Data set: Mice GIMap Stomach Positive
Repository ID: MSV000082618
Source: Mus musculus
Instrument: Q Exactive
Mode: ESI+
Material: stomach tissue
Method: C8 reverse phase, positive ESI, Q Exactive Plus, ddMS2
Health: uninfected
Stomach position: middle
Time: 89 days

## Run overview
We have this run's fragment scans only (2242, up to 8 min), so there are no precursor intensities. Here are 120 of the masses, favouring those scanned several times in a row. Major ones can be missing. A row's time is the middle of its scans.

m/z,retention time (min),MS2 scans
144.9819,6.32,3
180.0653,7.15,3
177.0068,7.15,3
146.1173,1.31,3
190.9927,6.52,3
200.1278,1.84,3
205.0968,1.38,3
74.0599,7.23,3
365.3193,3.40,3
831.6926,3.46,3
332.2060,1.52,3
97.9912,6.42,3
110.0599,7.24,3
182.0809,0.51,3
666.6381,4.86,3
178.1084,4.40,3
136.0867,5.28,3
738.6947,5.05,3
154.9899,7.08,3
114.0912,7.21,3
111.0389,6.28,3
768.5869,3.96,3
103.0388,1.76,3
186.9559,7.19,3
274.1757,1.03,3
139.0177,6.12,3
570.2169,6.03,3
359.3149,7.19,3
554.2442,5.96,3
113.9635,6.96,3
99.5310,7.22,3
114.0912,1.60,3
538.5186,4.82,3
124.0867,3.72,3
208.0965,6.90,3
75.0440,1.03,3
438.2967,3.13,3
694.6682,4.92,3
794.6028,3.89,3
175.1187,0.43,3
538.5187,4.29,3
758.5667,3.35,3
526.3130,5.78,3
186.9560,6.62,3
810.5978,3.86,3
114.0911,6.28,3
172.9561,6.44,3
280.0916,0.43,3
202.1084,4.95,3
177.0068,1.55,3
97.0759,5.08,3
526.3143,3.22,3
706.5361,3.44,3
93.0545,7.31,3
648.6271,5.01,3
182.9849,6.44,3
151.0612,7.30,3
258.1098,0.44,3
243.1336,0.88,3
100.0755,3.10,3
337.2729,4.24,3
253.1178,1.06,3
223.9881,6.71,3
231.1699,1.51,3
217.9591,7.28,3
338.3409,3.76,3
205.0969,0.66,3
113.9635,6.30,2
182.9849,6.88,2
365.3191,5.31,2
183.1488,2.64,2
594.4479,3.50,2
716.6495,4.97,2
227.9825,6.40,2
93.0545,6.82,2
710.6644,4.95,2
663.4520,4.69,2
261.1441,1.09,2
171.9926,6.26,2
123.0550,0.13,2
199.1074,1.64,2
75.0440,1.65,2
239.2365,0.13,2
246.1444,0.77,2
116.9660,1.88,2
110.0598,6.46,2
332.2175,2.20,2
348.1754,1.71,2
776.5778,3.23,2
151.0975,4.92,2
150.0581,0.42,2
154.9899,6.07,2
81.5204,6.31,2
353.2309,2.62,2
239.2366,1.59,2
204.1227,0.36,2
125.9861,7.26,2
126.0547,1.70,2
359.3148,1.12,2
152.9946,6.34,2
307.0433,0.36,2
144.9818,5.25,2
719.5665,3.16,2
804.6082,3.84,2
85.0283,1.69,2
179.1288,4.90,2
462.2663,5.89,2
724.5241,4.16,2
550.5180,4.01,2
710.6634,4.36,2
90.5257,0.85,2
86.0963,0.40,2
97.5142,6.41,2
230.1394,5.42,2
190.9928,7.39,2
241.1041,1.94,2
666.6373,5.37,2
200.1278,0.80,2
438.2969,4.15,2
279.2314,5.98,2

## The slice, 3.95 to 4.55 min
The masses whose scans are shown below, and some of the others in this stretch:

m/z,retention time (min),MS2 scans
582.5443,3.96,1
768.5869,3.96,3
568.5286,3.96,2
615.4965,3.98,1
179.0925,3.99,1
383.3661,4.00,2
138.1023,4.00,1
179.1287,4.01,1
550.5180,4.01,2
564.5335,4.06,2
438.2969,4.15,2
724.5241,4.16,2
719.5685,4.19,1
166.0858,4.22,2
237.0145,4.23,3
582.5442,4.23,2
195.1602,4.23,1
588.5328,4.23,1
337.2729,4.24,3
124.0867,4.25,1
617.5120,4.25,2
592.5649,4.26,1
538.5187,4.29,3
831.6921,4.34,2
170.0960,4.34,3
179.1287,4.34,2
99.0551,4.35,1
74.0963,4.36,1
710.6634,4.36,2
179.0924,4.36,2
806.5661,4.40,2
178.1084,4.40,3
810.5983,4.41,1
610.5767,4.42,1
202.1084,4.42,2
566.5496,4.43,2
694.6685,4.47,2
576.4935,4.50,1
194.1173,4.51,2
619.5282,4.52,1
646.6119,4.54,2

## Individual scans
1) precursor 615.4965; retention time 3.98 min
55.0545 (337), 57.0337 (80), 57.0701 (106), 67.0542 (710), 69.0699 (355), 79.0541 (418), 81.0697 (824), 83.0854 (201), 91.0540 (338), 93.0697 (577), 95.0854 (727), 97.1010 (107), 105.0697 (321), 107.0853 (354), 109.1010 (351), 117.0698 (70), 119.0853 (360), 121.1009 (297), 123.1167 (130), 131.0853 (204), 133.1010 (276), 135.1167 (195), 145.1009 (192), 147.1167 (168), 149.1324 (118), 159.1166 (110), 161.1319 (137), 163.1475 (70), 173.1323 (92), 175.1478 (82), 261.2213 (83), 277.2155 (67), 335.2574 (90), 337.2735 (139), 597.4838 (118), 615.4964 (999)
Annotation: C39H67O5+; most likely C39H66O5 as [M+H]+. No structure assigned. (p = 0.95).
Assigned peaks: 615.4964 = C39H67O5+ (precursor) | 337.2735 = C21H37O3+ | 335.2574 = C21H35O3+ | 277.2155 = C18H29O2+ | 261.2213 = C18H29O+ | 175.1478 = C13H19+ | 173.1323 = C13H17+ | 163.1475 = C12H19+ | 161.1319 = C12H17+ | 159.1166 = C12H15+ | 149.1324 = C11H17+ | 147.1167 = C11H15+ | 145.1009 = C11H13+ | 135.1167 = C10H15+ | 133.1010 = C10H13+ | 131.0853 = C10H11+ | 123.1167 = C9H15+ | 121.1009 = C9H13+ | 119.0853 = C9H11+ | 117.0698 = C9H9+ | 109.1010 = C8H13+ | 107.0853 = C8H11+ | 105.0697 = C8H9+ | 97.1010 = C7H13+ | 95.0854 = C7H11+ | 93.0697 = C7H9+ | 91.0540 = C7H7+ | 83.0854 = C6H11+ | 81.0697 = C6H9+ | 79.0541 = C6H7+ | 69.0699 = C5H9+ | 67.0542 = C5H7+ | 57.0701 = C4H9+ | 57.0337 = C3H5O+ | 55.0545 = C4H7+

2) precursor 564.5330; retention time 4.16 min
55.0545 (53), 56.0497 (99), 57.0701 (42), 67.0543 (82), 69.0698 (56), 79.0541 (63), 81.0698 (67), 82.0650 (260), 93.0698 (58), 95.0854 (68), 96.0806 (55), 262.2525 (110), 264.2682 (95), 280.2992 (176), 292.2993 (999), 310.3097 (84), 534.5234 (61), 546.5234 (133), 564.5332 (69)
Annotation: Tentatively the lipid Cer 36:2;O2 (C36H69NO3, [M+H]+). (p = 0.53).
Assigned peaks: 564.5332 = C36H70NO3+ (precursor) | 546.5234 = C36H68NO2+ | 534.5234 = C35H68NO2+ | 310.3097 = C20H40NO+ | 292.2993 = C20H38N+ | 280.2992 = C19H38N+ | 264.2682 = C18H34N+ | 262.2525 = C18H32N+ | 96.0806 = C6H10N+ | 95.0854 = C7H11+ | 93.0698 = C7H9+ | 82.0650 = C5H8N+ | 81.0698 = C6H9+ | 79.0541 = C6H7+ | 69.0698 = C5H9+ | 67.0543 = C5H7+ | 57.0701 = C4H9+ | 56.0497 = C3H6N+ | 55.0545 = C4H7+

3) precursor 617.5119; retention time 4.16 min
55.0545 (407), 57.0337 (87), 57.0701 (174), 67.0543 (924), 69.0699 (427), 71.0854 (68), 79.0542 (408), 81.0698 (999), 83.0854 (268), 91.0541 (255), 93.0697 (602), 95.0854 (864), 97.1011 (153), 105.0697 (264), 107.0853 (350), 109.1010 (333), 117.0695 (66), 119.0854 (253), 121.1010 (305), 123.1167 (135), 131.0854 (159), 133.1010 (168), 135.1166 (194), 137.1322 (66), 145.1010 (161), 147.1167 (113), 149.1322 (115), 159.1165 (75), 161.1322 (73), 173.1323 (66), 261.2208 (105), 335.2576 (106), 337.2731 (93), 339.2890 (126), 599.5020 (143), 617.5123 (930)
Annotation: Best ion formula, uncertain: C39H69O5+.
Assigned peaks: 617.5123 = C39H69O5+ (precursor) | 599.5020 = C39H67O4+ | 339.2890 = C21H39O3+ | 337.2731 = C21H37O3+ | 335.2576 = C21H35O3+ | 261.2208 = C18H29O+ | 173.1323 = C13H17+ | 161.1322 = C12H17+ | 159.1165 = C12H15+ | 149.1322 = C11H17+ | 147.1167 = C11H15+ | 145.1010 = C11H13+ | 137.1322 = C10H17+ | 135.1166 = C10H15+ | 133.1010 = C10H13+ | 131.0854 = C10H11+ | 123.1167 = C9H15+ | 121.1010 = C9H13+ | 119.0854 = C9H11+ | 117.0695 = C9H9+ | 109.1010 = C8H13+ | 107.0853 = C8H11+ | 105.0697 = C8H9+ | 97.1011 = C7H13+ | 95.0854 = C7H11+ | 93.0697 = C7H9+ | 91.0541 = C7H7+ | 83.0854 = C6H11+ | 81.0698 = C6H9+ | 79.0542 = C6H7+ | 71.0854 = C5H11+ | 69.0699 = C5H9+ | 67.0543 = C5H7+ | 57.0701 = C4H9+ | 57.0337 = C3H5O+ | 55.0545 = C4H7+

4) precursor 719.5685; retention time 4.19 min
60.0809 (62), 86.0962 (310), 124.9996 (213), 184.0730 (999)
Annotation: C39H80N2O7P+; most likely C39H79N2O7P as [M+H]+. No structure assigned. (p = 0.87).
Assigned peaks: 184.0730 = C5H15NO4P+ | 124.9996 = C2H6O4P+ | 86.0962 = C5H12N+ | 60.0809 = C3H10N+

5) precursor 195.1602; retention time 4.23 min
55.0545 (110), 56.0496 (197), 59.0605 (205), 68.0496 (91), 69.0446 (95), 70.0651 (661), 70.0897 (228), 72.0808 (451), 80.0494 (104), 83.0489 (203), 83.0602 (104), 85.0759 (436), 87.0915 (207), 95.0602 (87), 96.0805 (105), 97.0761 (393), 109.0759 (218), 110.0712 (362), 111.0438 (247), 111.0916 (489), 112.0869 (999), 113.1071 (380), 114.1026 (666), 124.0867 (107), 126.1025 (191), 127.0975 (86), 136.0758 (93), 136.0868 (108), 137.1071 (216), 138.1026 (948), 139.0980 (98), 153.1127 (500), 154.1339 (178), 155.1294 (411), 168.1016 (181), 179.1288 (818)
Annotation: Best ion formula, uncertain: C10H19N4+. (p = 0.54).
Assigned peaks: 179.1288 = C9H15N4+ | 155.1294 = C7H15N4+ | 154.1339 = C8H16N3+ | 153.1127 = C7H13N4+ | 139.0980 = C6H11N4+ | 138.1026 = C7H12N3+ | 137.1071 = C8H13N2+ | 136.0868 = C7H10N3+ | 127.0975 = C5H11N4+ | 126.1025 = C6H12N3+ | 124.0867 = C6H10N3+ | 114.1026 = C5H12N3+ | 113.1071 = C6H13N2+ | 112.0869 = C5H10N3+ | 111.0916 = C6H11N2+ | 110.0712 = C5H8N3+ | 109.0759 = C6H9N2+ | 97.0761 = C5H9N2+ | 96.0805 = C6H10N+ | 95.0602 = C5H7N2+ | 87.0915 = C4H11N2+ | 85.0759 = C4H9N2+ | 83.0602 = C4H7N2+ | 80.0494 = C5H6N+ | 72.0808 = C4H10N+ | 70.0651 = C4H8N+ | 69.0446 = C3H5N2+ | 68.0496 = C4H6N+ | 59.0605 = C2H7N2+ | 56.0496 = C3H6N+ | 55.0545 = C4H7+

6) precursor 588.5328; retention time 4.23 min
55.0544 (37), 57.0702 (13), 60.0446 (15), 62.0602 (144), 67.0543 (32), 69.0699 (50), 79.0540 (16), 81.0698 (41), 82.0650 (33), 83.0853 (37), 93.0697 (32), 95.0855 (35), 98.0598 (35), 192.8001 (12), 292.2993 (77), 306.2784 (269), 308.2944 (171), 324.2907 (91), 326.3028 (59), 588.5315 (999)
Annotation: C38H70NO3+; most likely C38H69NO3 as [M+H]+. No structure assigned. (p = 0.89). Likely class: Fatty Acyls.
Possible structures for C38H69NO3 [M+H]+ (probability): CCCCCC=CCC=CCCCCCCCC(=O)NCCOC(=O)CCCCCCCC=CCCCCCCCC (in silico): 19% | none of these: 81%
Assigned peaks: 588.5315 = C38H70NO3+ (precursor) | 308.2944 = C20H38NO+ | 306.2784 = C20H36NO+ | 292.2993 = C20H38N+ | 98.0598 = C5H8NO+ | 95.0855 = C7H11+ | 93.0697 = C7H9+ | 83.0853 = C6H11+ | 82.0650 = C5H8N+ | 81.0698 = C6H9+ | 79.0540 = C6H7+ | 69.0699 = C5H9+ | 67.0543 = C5H7+ | 62.0602 = C2H8NO+ | 60.0446 = C2H6NO+ | 57.0702 = C4H9+ | 55.0544 = C4H7+

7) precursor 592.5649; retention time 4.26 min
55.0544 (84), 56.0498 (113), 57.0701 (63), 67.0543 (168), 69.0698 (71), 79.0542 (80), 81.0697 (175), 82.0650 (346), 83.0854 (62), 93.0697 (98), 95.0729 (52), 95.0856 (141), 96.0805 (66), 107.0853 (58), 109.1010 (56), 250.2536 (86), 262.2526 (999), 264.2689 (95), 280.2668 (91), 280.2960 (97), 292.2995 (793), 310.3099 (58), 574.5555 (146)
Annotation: Tentatively the lipid Cer 38:2;O2 (C38H73NO3, [M+H]+). (p = 0.63).
Assigned peaks: 574.5555 = C38H72NO2+ | 310.3099 = C20H40NO+ | 292.2995 = C20H38N+ | 264.2689 = C18H34N+ | 262.2526 = C18H32N+ | 109.1010 = C8H13+ | 107.0853 = C8H11+ | 96.0805 = C6H10N+ | 95.0856 = C7H11+ | 93.0697 = C7H9+ | 83.0854 = C6H11+ | 82.0650 = C5H8N+ | 81.0697 = C6H9+ | 79.0542 = C6H7+ | 69.0698 = C5H9+ | 67.0543 = C5H7+ | 57.0701 = C4H9+ | 56.0498 = C3H6N+ | 55.0544 = C4H7+

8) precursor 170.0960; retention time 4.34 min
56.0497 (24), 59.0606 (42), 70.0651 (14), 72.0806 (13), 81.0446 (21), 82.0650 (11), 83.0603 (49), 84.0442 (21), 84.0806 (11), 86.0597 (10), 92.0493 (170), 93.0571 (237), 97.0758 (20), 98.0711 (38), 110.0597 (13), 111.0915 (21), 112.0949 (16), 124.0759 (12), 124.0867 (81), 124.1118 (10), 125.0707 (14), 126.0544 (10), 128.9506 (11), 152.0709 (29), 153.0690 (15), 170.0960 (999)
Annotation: Composition C12H12N+; not identified further. A better scan would help confirm this. (p = 0.98).
Assigned peaks: 170.0960 = C12H12N+ (precursor) | 153.0690 = C12H9+ | 93.0571 = C6H7N+• | 92.0493 = C6H6N+ | 82.0650 = C5H8N+ | 70.0651 = C4H8N+ | 56.0497 = C3H6N+

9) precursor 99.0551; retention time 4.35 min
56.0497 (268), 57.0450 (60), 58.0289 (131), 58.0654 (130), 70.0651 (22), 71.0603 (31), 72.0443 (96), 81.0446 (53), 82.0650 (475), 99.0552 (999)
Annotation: C4H7N2O+; most likely C4H6N2O as [M+H]+. No structure assigned. (p = 0.87).
Assigned peaks: 99.0552 = C4H7N2O+ (precursor) | 81.0446 = C4H5N2+ | 72.0443 = C3H6NO+ | 71.0603 = C3H7N2+ | 58.0289 = C2H4NO+ | 57.0450 = C2H5N2+ | 56.0497 = C3H6N+

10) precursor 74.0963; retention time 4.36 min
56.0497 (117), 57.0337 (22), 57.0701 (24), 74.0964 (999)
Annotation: Best ion formula, uncertain: C4H12N+.

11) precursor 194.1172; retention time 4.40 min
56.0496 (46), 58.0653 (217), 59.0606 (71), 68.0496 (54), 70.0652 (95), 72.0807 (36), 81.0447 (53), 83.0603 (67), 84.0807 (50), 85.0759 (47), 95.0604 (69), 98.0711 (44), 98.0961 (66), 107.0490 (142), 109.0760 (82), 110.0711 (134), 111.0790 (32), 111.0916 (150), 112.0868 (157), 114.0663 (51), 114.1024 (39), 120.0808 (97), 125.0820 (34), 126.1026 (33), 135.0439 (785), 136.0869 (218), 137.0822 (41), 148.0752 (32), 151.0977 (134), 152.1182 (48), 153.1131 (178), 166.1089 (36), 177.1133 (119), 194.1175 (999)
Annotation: C11H16NO2+; most likely C11H15NO2 as [M+H]+. No structure assigned. (p = 0.79).
Assigned peaks: 194.1175 = C11H16NO2+ (precursor) | 148.0752 = C9H10NO+ | 135.0439 = C8H7O2+ | 120.0808 = C8H10N+ | 107.0490 = C7H7O+ | 98.0961 = C6H12N+ | 84.0807 = C5H10N+ | 72.0807 = C4H10N+ | 70.0652 = C4H8N+ | 68.0496 = C4H6N+ | 58.0653 = C3H8N+ | 56.0496 = C3H6N+

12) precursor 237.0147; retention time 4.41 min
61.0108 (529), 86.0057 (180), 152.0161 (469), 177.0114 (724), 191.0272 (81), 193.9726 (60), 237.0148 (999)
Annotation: Tentatively 2-(4,5-dihydro-1,3-thiazol-2-yl)-1,3-benzothiazol-6-ol, Oc1ccc2nc(C3=NCCS3)sc2c1 (C10H8N2OS2, [M+H]+). (p = 0.54).
Possible structures for C10H8N2OS2 [M+H]+ (probability): 2-(4,5-dihydro-1,3-thiazol-2-yl)-1,3-benzothiazol-6-ol, Oc1ccc2nc(C3=NCCS3)sc2c1: 54% | none of these: 46%
Assigned peaks: 237.0148 = C10H9N2OS2+ (precursor) | 191.0272 = C9H7N2OS+ | 177.0114 = C8H5N2OS+ | 152.0161 = C7H6NOS+ | 86.0057 = C3H4NS+ | 61.0108 = C2H5S+

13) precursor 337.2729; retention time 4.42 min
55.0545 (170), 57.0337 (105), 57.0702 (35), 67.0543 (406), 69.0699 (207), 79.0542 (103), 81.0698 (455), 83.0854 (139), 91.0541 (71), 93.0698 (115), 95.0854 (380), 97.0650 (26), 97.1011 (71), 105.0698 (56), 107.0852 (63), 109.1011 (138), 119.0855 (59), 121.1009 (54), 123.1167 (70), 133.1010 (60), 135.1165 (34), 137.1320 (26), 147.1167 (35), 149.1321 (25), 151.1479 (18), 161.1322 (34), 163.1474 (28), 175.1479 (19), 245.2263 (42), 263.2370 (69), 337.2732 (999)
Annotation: Likely the lipid MG 18:2 (C21H38O4, [M+H-H2O]+). (p = 0.70).
Assigned peaks: 337.2732 = C21H37O3+ (precursor) | 263.2370 = C18H31O+ | 245.2263 = C18H29+ | 175.1479 = C13H19+ | 163.1474 = C12H19+ | 161.1322 = C12H17+ | 151.1479 = C11H19+ | 149.1321 = C11H17+ | 147.1167 = C11H15+ | 137.1320 = C10H17+ | 135.1165 = C10H15+ | 133.1010 = C10H13+ | 123.1167 = C9H15+ | 121.1009 = C9H13+ | 119.0855 = C9H11+ | 109.1011 = C8H13+ | 107.0852 = C8H11+ | 105.0698 = C8H9+ | 97.1011 = C7H13+ | 97.0650 = C6H9O+ | 95.0854 = C7H11+ | 93.0698 = C7H9+ | 91.0541 = C7H7+ | 83.0854 = C6H11+ | 81.0698 = C6H9+ | 79.0542 = C6H7+ | 69.0699 = C5H9+ | 67.0543 = C5H7+ | 57.0702 = C4H9+ | 57.0337 = C3H5O+ | 55.0545 = C4H7+

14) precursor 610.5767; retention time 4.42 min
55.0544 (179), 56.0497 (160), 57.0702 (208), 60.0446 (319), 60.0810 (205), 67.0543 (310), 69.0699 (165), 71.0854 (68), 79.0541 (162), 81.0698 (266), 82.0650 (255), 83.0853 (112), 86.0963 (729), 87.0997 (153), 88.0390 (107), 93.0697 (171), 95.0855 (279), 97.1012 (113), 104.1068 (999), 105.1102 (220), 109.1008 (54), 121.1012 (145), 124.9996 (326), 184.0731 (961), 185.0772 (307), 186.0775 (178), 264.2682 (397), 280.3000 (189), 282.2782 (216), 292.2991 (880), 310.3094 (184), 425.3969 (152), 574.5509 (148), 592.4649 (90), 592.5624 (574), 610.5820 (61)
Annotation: Small ions: 121.1012 C9H13+, 109.1008 C8H13+, 104.1068 C5H14NO+, 97.1012 C7H13+, 95.0855 C7H11+, 93.0697 C7H9+, 88.0390 C3H6NO2+, 86.0963 C5H12N+, 83.0853 C6H11+, 82.0650 C5H8N+, 81.0698 C6H9+, 79.0541 C6H7+, 71.0854 C5H11+, 69.0699 C5H9+, 67.0543 C5H7+, 60.0810 C3H10N+, 60.0446 C2H6NO+, 57.0702 C4H9+, 56.0497 C3H6N+, 55.0544 C4H7+. Often a marker: 104.1068 (choline); isomers are possible. No formula scored well. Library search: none.

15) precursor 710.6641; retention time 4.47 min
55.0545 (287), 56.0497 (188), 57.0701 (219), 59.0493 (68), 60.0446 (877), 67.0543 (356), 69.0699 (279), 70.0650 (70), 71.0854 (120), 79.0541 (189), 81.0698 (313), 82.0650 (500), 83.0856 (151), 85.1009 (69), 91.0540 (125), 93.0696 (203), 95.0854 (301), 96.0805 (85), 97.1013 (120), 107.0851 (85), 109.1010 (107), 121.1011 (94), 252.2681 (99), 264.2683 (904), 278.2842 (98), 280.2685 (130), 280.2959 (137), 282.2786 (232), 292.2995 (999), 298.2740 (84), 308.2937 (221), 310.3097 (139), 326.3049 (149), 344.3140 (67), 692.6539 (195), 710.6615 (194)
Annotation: Tentatively the lipid Cer 44:1;O4 (C44H87NO5, [M+H]+). (p = 0.71).
Assigned peaks: 710.6615 = C44H88NO5+ (precursor) | 692.6539 = C44H86NO4+ | 326.3049 = C20H40NO2+ | 310.3097 = C20H40NO+ | 308.2937 = C20H38NO+ | 298.2740 = C18H36NO2+ | 292.2995 = C20H38N+ | 282.2786 = C18H36NO+ | 278.2842 = C19H36N+ | 264.2683 = C18H34N+ | 252.2681 = C17H34N+ | 121.1011 = C9H13+ | 109.1010 = C8H13+ | 107.0851 = C8H11+ | 97.1013 = C7H13+ | 96.0805 = C6H10N+ | 95.0854 = C7H11+ | 93.0696 = C7H9+ | 91.0540 = C7H7+ | 85.1009 = C6H13+ | 83.0856 = C6H11+ | 82.0650 = C5H8N+ | 81.0698 = C6H9+ | 79.0541 = C6H7+ | 71.0854 = C5H11+ | 70.0650 = C4H8N+ | 69.0699 = C5H9+ | 67.0543 = C5H7+ | 60.0446 = C2H6NO+ | 59.0493 = C3H7O+ | 57.0701 = C4H9+ | 56.0497 = C3H6N+ | 55.0545 = C4H7+

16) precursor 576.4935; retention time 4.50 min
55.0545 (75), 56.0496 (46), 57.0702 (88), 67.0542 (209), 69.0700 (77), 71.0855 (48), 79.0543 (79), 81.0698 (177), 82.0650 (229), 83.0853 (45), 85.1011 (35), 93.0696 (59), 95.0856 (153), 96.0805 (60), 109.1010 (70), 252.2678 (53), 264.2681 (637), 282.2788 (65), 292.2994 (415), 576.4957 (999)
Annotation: Likely the lipid Cer 34:1;O3 (C34H67NO4, [M+Na]+). Another ion of the same compound would help confirm this. (p = 0.76).
Assigned peaks: 576.4957 = C34H67NNaO4+ (precursor) | 292.2994 = C20H38N+ | 282.2788 = C18H36NO+ | 264.2681 = C18H34N+ | 252.2678 = C17H34N+ | 109.1010 = C8H13+ | 96.0805 = C6H10N+ | 95.0856 = C7H11+ | 93.0696 = C7H9+ | 85.1011 = C6H13+ | 83.0853 = C6H11+ | 82.0650 = C5H8N+ | 81.0698 = C6H9+ | 79.0543 = C6H7+ | 71.0855 = C5H11+ | 69.0700 = C5H9+ | 67.0542 = C5H7+ | 57.0702 = C4H9+ | 56.0496 = C3H6N+ | 55.0545 = C4H7+

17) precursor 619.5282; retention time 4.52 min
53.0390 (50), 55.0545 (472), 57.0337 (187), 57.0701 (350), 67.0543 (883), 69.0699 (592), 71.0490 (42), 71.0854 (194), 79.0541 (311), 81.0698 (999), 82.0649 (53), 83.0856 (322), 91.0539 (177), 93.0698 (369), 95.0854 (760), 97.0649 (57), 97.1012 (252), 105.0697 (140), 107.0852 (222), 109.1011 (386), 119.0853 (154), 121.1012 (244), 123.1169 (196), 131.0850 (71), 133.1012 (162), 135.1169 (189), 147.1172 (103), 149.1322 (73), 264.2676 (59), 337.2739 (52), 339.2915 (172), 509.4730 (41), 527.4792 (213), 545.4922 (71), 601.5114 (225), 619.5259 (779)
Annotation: C39H71O5+; most likely C39H70O5 as [M+H]+. No structure assigned. (p = 0.81).
Assigned peaks: 619.5259 = C39H71O5+ (precursor) | 545.4922 = C36H65O3+ | 337.2739 = C21H37O3+ | 149.1322 = C11H17+ | 147.1172 = C11H15+ | 135.1169 = C10H15+ | 133.1012 = C10H13+ | 131.0850 = C10H11+ | 123.1169 = C9H15+ | 121.1012 = C9H13+ | 119.0853 = C9H11+ | 109.1011 = C8H13+ | 107.0852 = C8H11+ | 105.0697 = C8H9+ | 97.1012 = C7H13+ | 97.0649 = C6H9O+ | 95.0854 = C7H11+ | 93.0698 = C7H9+ | 91.0539 = C7H7+ | 83.0856 = C6H11+ | 81.0698 = C6H9+ | 79.0541 = C6H7+ | 71.0854 = C5H11+ | 71.0490 = C4H7O+ | 69.0699 = C5H9+ | 67.0543 = C5H7+ | 57.0701 = C4H9+ | 57.0337 = C3H5O+ | 55.0545 = C4H7+ | 53.0390 = C4H5+

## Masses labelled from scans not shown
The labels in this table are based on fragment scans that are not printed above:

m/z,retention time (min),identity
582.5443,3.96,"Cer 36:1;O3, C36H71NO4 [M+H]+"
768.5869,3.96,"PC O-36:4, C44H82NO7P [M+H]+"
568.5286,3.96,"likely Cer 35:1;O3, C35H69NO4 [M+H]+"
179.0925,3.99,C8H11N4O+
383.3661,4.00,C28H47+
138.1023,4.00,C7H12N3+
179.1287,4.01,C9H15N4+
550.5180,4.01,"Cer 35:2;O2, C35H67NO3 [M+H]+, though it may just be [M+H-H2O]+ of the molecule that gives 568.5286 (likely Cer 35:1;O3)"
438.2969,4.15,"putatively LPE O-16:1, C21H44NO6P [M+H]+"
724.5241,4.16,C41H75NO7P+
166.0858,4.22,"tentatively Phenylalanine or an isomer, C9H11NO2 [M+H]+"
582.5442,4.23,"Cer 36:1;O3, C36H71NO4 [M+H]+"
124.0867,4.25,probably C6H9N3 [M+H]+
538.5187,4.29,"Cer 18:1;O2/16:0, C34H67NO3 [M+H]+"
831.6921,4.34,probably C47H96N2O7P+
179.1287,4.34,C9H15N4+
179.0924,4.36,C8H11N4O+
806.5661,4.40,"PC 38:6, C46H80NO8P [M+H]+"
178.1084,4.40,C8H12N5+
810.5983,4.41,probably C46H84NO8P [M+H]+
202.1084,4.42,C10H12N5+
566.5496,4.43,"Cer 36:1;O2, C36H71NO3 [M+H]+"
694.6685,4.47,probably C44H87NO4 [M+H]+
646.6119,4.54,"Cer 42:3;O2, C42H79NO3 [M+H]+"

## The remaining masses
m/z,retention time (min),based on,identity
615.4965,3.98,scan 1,probably C39H66O5 [M+H]+
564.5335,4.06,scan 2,"tentatively Cer 36:2;O2, C36H69NO3 [M+H]+"
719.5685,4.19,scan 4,probably C39H79N2O7P [M+H]+
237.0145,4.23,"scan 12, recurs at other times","tentatively 2-(4,5-dihydro-1,3-thiazol-2-yl)-1,3-benzothiazol-6-ol, C10H8N2OS2 [M+H]+ (perhaps background, or a peak's tail)"
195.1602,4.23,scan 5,tentatively C10H19N4+
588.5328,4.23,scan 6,probably C38H69NO3 [M+H]+
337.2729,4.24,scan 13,"likely MG 18:2, C21H38O4 [M+H-H2O]+"
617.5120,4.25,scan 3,tentatively C39H69O5+
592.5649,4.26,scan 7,"tentatively Cer 38:2;O2, C38H73NO3 [M+H]+"
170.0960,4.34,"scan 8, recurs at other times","probably C12H12N+ (perhaps background, or a peak's tail)"
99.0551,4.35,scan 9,probably C4H6N2O [M+H]+
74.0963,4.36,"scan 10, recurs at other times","tentatively C4H12N+ (perhaps background, or a peak's tail)"
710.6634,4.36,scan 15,"tentatively Cer 44:1;O4, C44H87NO5 [M+H]+"
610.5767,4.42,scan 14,unknown
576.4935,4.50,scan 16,"likely Cer 34:1;O3, C34H67NO4 [M+Na]+"
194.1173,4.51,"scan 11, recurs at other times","probably C11H15NO2 [M+H]+ (perhaps background, or a peak's tail)"
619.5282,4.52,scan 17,probably C39H70O5 [M+H]+